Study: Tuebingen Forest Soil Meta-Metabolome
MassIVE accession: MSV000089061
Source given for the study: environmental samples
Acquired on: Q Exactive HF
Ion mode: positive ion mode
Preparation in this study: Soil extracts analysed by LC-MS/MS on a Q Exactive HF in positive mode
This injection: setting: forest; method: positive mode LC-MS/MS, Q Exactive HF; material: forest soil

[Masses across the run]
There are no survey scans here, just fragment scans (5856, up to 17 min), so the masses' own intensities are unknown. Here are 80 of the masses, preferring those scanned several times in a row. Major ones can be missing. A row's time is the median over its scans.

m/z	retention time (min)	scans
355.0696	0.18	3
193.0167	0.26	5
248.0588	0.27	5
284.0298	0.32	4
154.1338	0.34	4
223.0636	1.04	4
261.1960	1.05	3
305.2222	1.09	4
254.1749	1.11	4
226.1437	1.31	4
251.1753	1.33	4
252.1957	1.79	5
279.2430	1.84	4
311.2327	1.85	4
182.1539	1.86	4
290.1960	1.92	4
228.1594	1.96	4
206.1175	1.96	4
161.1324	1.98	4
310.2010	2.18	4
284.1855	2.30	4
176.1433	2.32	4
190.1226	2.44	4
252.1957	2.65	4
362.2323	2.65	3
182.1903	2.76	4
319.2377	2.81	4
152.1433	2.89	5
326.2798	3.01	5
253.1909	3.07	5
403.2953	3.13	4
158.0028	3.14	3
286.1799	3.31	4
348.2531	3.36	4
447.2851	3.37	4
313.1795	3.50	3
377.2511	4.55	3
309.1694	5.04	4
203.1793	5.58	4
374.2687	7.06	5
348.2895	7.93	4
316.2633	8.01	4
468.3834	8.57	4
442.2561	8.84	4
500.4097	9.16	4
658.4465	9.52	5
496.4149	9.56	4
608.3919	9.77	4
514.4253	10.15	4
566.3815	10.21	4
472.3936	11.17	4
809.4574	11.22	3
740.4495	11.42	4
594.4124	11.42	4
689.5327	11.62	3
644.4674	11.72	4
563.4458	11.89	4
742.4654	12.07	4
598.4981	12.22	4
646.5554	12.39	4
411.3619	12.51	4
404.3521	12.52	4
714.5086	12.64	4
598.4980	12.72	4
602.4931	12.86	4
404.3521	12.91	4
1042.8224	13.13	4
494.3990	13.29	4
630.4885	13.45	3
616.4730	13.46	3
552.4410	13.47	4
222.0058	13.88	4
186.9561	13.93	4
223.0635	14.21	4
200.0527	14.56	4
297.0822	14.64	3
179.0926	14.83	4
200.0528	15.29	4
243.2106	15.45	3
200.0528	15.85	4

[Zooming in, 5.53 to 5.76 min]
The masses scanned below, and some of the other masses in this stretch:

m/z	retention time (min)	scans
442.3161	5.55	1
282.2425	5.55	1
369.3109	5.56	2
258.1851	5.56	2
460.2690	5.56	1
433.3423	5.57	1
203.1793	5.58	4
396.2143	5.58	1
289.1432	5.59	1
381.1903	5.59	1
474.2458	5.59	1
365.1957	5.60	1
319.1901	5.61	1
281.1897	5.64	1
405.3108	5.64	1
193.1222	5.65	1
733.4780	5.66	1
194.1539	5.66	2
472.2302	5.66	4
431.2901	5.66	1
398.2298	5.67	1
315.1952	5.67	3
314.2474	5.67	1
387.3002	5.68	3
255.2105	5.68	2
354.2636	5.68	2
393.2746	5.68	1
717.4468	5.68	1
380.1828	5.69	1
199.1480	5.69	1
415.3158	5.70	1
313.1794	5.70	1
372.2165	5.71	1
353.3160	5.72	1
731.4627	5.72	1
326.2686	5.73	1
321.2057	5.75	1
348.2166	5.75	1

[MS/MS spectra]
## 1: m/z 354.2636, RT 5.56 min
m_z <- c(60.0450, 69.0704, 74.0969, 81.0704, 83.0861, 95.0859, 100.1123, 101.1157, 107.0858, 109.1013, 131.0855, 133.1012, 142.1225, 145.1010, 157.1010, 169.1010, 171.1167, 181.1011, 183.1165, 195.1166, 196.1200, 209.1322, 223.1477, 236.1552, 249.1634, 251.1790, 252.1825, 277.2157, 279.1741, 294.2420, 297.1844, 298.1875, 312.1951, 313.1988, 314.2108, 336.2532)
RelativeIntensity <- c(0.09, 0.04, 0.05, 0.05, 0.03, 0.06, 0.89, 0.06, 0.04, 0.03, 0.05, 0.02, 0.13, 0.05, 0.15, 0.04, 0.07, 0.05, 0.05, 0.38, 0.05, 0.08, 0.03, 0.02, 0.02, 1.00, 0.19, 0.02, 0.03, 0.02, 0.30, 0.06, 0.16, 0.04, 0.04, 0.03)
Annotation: The ion is C20H36NO4+. (p = 0.94).
Peak formulas, by exact mass:
  60.0450 C2H6NO+
  74.0969 C4H12N+
  81.0704 C6H9+
  95.0859 C7H11+
  100.1123 C6H14N+
  142.1225 C8H16NO+
  181.1011 C14H13+
  183.1165 C14H15+
  251.1790 C19H23+

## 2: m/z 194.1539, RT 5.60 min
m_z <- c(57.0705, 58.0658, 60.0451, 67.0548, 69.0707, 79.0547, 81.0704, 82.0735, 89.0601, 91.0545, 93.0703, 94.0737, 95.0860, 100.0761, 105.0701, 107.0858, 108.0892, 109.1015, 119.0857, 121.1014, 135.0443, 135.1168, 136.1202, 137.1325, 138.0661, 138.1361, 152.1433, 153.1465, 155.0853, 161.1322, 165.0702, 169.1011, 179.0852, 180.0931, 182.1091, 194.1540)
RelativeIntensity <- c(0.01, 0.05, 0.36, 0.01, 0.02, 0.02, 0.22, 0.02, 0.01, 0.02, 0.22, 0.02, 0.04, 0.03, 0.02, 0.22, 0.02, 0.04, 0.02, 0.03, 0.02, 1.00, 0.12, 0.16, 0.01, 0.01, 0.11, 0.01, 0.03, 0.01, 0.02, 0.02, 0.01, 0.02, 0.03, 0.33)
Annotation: The ion is C12H20NO+. (p = 0.99).
Peak formulas, by exact mass:
  58.0658 C3H8N+
  60.0451 C2H6NO+
  81.0704 C6H9+
  93.0703 C7H9+
  107.0858 C8H11+ (loss of C4H9NO)
  137.1325 C10H17+ (loss of C2H3NO)
  152.1433 C10H18N+ (loss of C2H2O)
  194.1540 C12H20NO+ precursor

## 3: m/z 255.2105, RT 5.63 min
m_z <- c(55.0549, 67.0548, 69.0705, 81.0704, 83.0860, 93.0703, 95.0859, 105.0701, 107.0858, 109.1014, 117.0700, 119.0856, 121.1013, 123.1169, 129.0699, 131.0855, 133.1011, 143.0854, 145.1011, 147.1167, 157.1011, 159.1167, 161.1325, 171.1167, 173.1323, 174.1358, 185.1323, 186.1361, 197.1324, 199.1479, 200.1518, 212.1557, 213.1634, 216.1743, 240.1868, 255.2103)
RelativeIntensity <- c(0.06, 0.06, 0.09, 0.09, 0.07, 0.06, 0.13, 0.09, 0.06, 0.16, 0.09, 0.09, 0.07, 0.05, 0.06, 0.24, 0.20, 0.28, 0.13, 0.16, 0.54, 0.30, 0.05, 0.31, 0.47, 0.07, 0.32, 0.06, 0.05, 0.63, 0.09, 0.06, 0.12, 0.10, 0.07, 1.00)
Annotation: The ion is C19H27+. (p = 0.99).
Peak formulas, by exact mass:
  55.0549 C4H7+
  67.0548 C5H7+
  69.0705 C5H9+
  81.0704 C6H9+
  83.0860 C6H11+
  93.0703 C7H9+
  95.0859 C7H11+
  105.0701 C8H9+
  107.0858 C8H11+
  109.1014 C8H13+
  117.0700 C9H9+
  119.0856 C9H11+
  129.0699 C10H9+
  143.0854 C11H11+
  197.1324 C15H17+ (loss of C4H10)
  199.1479 C15H19+ (loss of C4H8)
  213.1634 C16H21+ (loss of C3H6)
  240.1868 C18H24+•
  255.2103 C19H27+ precursor

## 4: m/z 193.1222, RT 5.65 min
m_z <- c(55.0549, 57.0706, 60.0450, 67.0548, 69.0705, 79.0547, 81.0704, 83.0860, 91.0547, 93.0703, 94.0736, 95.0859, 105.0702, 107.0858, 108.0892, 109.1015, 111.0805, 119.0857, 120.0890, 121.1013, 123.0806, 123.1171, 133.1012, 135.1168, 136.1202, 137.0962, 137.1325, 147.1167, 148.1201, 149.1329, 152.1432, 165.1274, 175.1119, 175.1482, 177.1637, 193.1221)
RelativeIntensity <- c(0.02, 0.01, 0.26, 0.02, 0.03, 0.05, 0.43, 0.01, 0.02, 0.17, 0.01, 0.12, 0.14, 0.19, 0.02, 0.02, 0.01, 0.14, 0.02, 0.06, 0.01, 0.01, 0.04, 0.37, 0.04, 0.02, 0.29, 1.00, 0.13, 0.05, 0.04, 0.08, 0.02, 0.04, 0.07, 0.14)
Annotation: The ion is C12H17O2+. (p = 0.99).
Peak formulas, by exact mass:
  79.0547 C6H7+
  81.0704 C6H9+
  93.0703 C7H9+
  95.0859 C7H11+ (loss of C5H6O2)
  105.0702 C8H9+ (loss of C4H8O2)
  107.0858 C8H11+ (loss of C4H6O2)
  119.0857 C9H11+ (loss of C3H6O2)
  137.1325 C10H17+ (loss of C2O2)
  165.1274 C11H17O+ (loss of CO)
  193.1221 C12H17O2+ precursor

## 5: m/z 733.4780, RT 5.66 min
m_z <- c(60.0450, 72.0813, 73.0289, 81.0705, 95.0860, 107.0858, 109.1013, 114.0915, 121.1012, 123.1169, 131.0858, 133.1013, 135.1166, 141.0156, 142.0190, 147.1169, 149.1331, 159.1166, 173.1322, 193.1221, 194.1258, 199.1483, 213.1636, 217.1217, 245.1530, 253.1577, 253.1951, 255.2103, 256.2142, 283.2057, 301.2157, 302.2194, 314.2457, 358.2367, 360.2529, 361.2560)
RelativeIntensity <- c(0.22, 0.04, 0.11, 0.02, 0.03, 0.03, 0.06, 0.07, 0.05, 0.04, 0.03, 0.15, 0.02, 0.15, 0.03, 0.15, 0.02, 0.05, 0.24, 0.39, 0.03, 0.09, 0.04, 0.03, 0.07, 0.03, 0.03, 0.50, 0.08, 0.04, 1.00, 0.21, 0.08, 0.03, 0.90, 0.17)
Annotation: Small ions: 114.0915 C6H12NO+, 109.1013 C8H13+, 73.0289 C3H5O2+. Formula: undetermined. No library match.

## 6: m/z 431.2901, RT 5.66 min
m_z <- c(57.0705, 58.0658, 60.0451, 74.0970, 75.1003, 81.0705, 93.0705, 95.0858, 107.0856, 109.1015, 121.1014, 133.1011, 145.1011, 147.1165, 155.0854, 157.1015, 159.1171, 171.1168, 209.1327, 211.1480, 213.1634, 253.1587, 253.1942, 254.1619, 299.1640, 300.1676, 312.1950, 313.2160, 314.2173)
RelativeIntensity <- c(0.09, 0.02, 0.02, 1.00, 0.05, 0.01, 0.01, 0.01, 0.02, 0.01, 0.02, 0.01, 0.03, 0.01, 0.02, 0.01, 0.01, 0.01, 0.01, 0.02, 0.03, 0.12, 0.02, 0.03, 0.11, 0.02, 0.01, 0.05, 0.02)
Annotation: The ion is C25H39N2O4+. Another ion of the same compound would help confirm this. (p = 0.93).
Peak formulas, by exact mass:
  57.0705 C4H9+
  74.0970 C4H12N+
  253.1587 C18H21O+
  299.1640 C19H23O3+
  313.2160 C21H29O2+

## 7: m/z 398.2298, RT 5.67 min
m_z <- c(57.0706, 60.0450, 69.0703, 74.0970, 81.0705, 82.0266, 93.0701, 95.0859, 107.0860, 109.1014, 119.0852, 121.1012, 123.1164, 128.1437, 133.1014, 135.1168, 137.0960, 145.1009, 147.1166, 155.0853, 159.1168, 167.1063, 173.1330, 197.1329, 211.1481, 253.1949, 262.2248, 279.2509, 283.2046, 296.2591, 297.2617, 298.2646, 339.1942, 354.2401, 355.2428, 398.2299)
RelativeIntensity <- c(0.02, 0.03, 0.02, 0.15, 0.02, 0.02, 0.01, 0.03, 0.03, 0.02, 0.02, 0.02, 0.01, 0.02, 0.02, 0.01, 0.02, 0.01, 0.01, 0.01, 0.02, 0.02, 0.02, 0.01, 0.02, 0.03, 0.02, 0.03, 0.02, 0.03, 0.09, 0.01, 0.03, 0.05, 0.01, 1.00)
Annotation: The ion is C22H33NNaO4+. Another ion of the same compound would help confirm this. (p = 0.98).
Peak formulas, by exact mass:
  57.0706 C4H9+
  60.0450 C2H6NO+
  69.0703 C5H9+
  74.0970 C4H12N+
  81.0705 C6H9+
  82.0266 C2H5NNaO+
  93.0701 C7H9+
  95.0859 C7H11+
  107.0860 C8H11+
  109.1014 C8H13+
  119.0852 C9H11+
  128.1437 C8H18N+
  137.0960 C9H13O+
  155.0853 C12H11+
  167.1063 C10H15O2+
  197.1329 C15H17+
  211.1481 C16H19+
  253.1949 C19H25+
  339.1942 C20H28NaO3+ (loss of C2H5NO)
  354.2401 C21H33NNaO2+ (loss of CO2)
  398.2299 C22H33NNaO4+ precursor

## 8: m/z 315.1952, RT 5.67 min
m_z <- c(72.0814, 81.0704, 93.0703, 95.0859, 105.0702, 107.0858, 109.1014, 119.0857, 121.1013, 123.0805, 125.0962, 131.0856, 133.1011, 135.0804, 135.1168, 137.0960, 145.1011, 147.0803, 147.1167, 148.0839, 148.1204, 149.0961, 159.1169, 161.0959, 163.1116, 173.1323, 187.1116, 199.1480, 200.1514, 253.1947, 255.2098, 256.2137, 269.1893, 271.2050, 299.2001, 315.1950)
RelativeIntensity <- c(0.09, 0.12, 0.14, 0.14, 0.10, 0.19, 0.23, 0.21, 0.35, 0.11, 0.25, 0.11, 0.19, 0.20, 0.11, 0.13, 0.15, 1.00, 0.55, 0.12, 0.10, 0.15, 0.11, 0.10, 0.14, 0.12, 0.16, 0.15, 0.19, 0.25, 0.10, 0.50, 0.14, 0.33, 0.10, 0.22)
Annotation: The ion is C20H27O3+. (p = 1.00).
Peak formulas, by exact mass:
  81.0704 C6H9+
  93.0703 C7H9+
  95.0859 C7H11+
  105.0702 C8H9+
  107.0858 C8H11+
  109.1014 C8H13+
  119.0857 C9H11+
  123.0805 C8H11O+
  125.0962 C8H13O+
  135.0804 C9H11O+
  137.0960 C9H13O+
  147.0803 C10H11O+
  149.0961 C10H13O+
  161.0959 C11H13O+
  163.1116 C11H15O+
  187.1116 C13H15O+
  199.1480 C15H19+
  253.1947 C19H25+ (loss of CH2O3)
  269.1893 C19H25O+ (loss of CH2O2)
  271.2050 C19H27O+ (loss of CO2)
  315.1950 C20H27O3+ precursor

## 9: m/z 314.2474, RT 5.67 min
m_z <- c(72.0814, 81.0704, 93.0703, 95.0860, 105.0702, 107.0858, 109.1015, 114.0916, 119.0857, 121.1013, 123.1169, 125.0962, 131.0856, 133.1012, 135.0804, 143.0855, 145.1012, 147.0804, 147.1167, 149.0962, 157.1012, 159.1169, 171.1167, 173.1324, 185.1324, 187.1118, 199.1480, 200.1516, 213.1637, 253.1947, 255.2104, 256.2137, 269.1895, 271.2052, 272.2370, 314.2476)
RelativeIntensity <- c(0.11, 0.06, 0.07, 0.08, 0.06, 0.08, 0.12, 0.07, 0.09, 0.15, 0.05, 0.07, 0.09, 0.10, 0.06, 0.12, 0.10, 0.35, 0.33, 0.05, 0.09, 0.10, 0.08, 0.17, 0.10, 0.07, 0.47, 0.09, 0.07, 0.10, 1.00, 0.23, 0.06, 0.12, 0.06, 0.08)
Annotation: The ion is C21H32NO+. (p = 0.96).
Peak formulas, by exact mass:
  72.0814 C4H10N+
  81.0704 C6H9+
  93.0703 C7H9+
  95.0860 C7H11+
  105.0702 C8H9+
  107.0858 C8H11+
  109.1015 C8H13+
  114.0916 C6H12NO+
  119.0857 C9H11+
  125.0962 C8H13O+
  135.0804 C9H11O+
  143.0855 C11H11+
  147.0804 C10H11O+
  149.0962 C10H13O+
  187.1118 C13H15O+
  199.1480 C15H19+
  213.1637 C16H21+
  253.1947 C19H25+ (loss of C2H7NO)
  255.2104 C19H27+ (loss of C2H5NO)
  269.1895 C19H25O+ (loss of C2H7N)
  271.2052 C19H27O+ (loss of C2H5N)
  272.2370 C19H30N+ (loss of C2H2O)
  314.2476 C21H32NO+ precursor

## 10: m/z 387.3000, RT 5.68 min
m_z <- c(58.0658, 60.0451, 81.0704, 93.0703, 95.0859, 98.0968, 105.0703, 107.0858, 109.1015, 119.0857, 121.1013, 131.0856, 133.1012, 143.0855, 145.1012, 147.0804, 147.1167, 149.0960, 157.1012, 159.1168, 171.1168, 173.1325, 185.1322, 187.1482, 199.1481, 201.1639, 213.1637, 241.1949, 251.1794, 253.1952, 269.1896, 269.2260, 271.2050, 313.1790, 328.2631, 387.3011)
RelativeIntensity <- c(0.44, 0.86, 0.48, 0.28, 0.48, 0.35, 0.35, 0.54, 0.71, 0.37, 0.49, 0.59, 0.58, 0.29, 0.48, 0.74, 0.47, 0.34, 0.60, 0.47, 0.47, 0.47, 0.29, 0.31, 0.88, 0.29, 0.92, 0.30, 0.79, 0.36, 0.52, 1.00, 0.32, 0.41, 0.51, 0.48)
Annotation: The ion is C24H39N2O2+. Another ion of the same compound would help confirm this. (p = 0.96).
Peak formulas, by exact mass:
  58.0658 C3H8N+
  60.0451 C2H6NO+
  81.0704 C6H9+
  93.0703 C7H9+
  95.0859 C7H11+
  98.0968 C6H12N+
  105.0703 C8H9+
  107.0858 C8H11+
  109.1015 C8H13+
  119.0857 C9H11+
  143.0855 C11H11+
  147.0804 C10H11O+
  149.0960 C10H13O+
  187.1482 C14H19+
  199.1481 C15H19+
  201.1639 C15H21+
  213.1637 C16H21+
  241.1949 C18H25+
  253.1952 C19H25+
  269.1896 C19H25O+
  269.2260 C20H29+
  271.2050 C19H27O+
  328.2631 C22H34NO+ (loss of C2H5NO)
  387.3011 C24H39N2O2+ precursor

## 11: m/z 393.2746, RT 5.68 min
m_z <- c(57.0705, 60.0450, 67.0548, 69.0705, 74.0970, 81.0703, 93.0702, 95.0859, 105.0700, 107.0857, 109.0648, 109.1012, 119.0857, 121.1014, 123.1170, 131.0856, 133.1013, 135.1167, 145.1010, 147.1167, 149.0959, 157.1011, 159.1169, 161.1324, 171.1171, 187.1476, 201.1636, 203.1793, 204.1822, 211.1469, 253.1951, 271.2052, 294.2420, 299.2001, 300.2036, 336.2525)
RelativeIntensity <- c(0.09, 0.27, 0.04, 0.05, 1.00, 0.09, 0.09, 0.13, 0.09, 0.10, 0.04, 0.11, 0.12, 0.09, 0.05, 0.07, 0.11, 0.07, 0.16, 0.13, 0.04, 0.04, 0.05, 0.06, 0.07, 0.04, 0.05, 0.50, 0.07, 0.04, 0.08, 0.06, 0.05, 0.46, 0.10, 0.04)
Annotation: Tentative composition C22H37N2O4+. (p = 0.59).
Peak formulas, by exact mass:
  57.0705 C4H9+
  60.0450 C2H6NO+
  67.0548 C5H7+
  69.0705 C5H9+
  74.0970 C4H12N+
  81.0703 C6H9+
  93.0702 C7H9+
  95.0859 C7H11+
  105.0700 C8H9+
  107.0857 C8H11+
  109.1012 C8H13+
  119.0857 C9H11+
  149.0959 C10H13O+
  187.1476 C14H19+
  201.1636 C15H21+
  203.1793 C15H23+
  253.1951 C19H25+
  271.2052 C19H27O+
  299.2001 C20H27O2+

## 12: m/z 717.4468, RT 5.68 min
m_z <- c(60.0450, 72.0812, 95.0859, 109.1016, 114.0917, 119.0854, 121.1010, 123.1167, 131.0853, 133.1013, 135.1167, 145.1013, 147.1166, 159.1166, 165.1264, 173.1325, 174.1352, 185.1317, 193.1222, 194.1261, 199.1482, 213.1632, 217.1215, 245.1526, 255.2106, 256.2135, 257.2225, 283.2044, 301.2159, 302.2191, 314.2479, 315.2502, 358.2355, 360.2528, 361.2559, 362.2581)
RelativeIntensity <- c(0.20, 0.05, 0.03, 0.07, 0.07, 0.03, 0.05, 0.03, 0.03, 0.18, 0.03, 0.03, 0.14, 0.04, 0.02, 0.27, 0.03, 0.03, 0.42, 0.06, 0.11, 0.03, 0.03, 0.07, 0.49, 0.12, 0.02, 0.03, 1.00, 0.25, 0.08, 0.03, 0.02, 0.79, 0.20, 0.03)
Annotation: Small ions: 114.0917 C6H12NO+, 109.1016 C8H13+. Formula: undetermined. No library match.

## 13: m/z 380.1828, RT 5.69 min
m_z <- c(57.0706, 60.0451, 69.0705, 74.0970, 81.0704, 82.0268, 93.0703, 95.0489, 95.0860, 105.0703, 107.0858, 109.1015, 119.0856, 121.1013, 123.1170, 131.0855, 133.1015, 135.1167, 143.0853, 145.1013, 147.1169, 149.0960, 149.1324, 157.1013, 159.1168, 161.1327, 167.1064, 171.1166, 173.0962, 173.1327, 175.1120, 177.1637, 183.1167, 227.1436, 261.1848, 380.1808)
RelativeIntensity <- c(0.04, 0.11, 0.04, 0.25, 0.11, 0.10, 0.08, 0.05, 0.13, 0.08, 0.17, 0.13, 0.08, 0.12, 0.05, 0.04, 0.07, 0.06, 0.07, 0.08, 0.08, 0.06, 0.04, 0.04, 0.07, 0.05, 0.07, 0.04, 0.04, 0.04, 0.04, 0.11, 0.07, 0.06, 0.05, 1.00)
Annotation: Small ions: 149.0960 C10H13O+, 143.0853 C11H11+, 119.0856 C9H11+, 109.1015 C8H13+, 107.0858 C8H11+, 105.0703 C8H9+, 95.0860 C7H11+, 95.0489 C6H7O+, 93.0703 C7H9+, 74.0970 C4H12N+. Formula: undetermined. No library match.

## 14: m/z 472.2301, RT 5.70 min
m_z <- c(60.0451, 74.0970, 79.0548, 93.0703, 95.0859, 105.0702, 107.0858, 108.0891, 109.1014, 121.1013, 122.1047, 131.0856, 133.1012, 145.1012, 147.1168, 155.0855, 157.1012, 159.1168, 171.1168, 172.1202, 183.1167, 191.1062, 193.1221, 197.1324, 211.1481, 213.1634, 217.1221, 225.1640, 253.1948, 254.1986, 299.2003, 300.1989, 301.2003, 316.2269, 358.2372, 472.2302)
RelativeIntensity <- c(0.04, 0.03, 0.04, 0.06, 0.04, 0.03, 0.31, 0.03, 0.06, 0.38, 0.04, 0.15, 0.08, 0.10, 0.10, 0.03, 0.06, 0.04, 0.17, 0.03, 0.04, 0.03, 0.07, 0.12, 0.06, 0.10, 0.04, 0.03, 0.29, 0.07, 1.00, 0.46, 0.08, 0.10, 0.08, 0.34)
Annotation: Small ions: 109.1014 C8H13+, 107.0858 C8H11+, 93.0703 C7H9+. Formula: undetermined. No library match.

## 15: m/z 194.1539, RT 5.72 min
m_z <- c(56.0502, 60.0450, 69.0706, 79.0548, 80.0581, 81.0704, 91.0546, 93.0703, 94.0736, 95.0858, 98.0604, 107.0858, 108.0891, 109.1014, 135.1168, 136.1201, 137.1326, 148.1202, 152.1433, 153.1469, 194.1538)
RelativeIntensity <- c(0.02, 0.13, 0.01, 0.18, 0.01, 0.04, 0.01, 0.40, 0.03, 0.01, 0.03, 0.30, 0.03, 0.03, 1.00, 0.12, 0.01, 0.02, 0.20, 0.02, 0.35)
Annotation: The ion is C12H20NO+. (p = 0.99).
Peak formulas, by exact mass:
  60.0450 C2H6NO+
  79.0548 C6H7+
  93.0703 C7H9+
  107.0858 C8H11+ (loss of C4H9NO)
  152.1433 C10H18N+ (loss of C2H2O)
  194.1538 C12H20NO+ precursor

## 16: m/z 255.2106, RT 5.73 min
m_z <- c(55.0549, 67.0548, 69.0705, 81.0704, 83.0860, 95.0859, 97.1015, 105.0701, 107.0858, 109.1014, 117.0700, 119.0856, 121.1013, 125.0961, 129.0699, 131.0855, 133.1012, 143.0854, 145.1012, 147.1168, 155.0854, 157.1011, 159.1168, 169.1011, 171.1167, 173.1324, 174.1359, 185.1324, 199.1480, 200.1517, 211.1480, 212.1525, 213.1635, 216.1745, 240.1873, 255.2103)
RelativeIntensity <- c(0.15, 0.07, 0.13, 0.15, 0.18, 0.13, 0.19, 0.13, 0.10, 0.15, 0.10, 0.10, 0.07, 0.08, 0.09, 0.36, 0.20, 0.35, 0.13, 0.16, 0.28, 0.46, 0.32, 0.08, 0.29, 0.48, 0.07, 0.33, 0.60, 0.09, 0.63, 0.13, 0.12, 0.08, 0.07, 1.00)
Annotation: The ion is C19H27+. (p = 0.99).
Peak formulas, by exact mass:
  55.0549 C4H7+
  67.0548 C5H7+
  69.0705 C5H9+
  81.0704 C6H9+
  83.0860 C6H11+
  95.0859 C7H11+
  97.1015 C7H13+
  105.0701 C8H9+
  107.0858 C8H11+
  109.1014 C8H13+
  117.0700 C9H9+
  119.0856 C9H11+
  129.0699 C10H9+
  143.0854 C11H11+
  155.0854 C12H11+
  169.1011 C13H13+ (loss of C6H14)
  199.1480 C15H19+ (loss of C4H8)
  211.1480 C16H19+ (loss of C3H8)
  213.1635 C16H21+ (loss of C3H6)
  240.1873 C18H24+•
  255.2103 C19H27+ precursor

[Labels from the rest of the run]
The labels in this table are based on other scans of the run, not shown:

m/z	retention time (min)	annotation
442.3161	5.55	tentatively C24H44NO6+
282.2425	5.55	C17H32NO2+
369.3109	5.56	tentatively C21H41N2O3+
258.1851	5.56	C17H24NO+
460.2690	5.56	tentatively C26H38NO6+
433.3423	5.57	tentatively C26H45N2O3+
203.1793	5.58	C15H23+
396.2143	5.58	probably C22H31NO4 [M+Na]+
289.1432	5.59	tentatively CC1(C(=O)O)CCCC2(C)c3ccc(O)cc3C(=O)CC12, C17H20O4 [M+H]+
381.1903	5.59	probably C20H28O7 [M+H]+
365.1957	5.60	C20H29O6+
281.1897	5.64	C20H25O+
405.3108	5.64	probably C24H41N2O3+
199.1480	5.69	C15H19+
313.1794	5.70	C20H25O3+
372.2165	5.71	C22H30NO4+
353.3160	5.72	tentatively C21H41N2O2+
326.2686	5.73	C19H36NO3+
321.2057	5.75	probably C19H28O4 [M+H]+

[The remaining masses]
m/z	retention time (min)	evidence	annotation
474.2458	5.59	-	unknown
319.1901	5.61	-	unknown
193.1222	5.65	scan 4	C12H17O2+
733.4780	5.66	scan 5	unknown
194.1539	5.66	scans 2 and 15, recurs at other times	C12H20NO+ (perhaps background, or a peak's tail)
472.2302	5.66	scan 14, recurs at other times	unknown (perhaps background, or a peak's tail)
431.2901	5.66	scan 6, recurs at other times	probably C25H39N2O4+ (perhaps background, or a peak's tail)
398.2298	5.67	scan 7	probably C22H33NNaO4+
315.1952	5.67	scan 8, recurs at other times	C20H27O3+ (perhaps background, or a peak's tail)
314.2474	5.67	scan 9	C21H32NO+
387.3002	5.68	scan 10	probably C24H39N2O2+
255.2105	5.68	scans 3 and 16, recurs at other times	C19H27+ (perhaps background, or a peak's tail)
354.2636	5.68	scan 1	C20H36NO4+
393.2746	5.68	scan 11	tentatively C22H37N2O4+
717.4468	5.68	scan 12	unknown
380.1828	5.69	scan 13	unknown
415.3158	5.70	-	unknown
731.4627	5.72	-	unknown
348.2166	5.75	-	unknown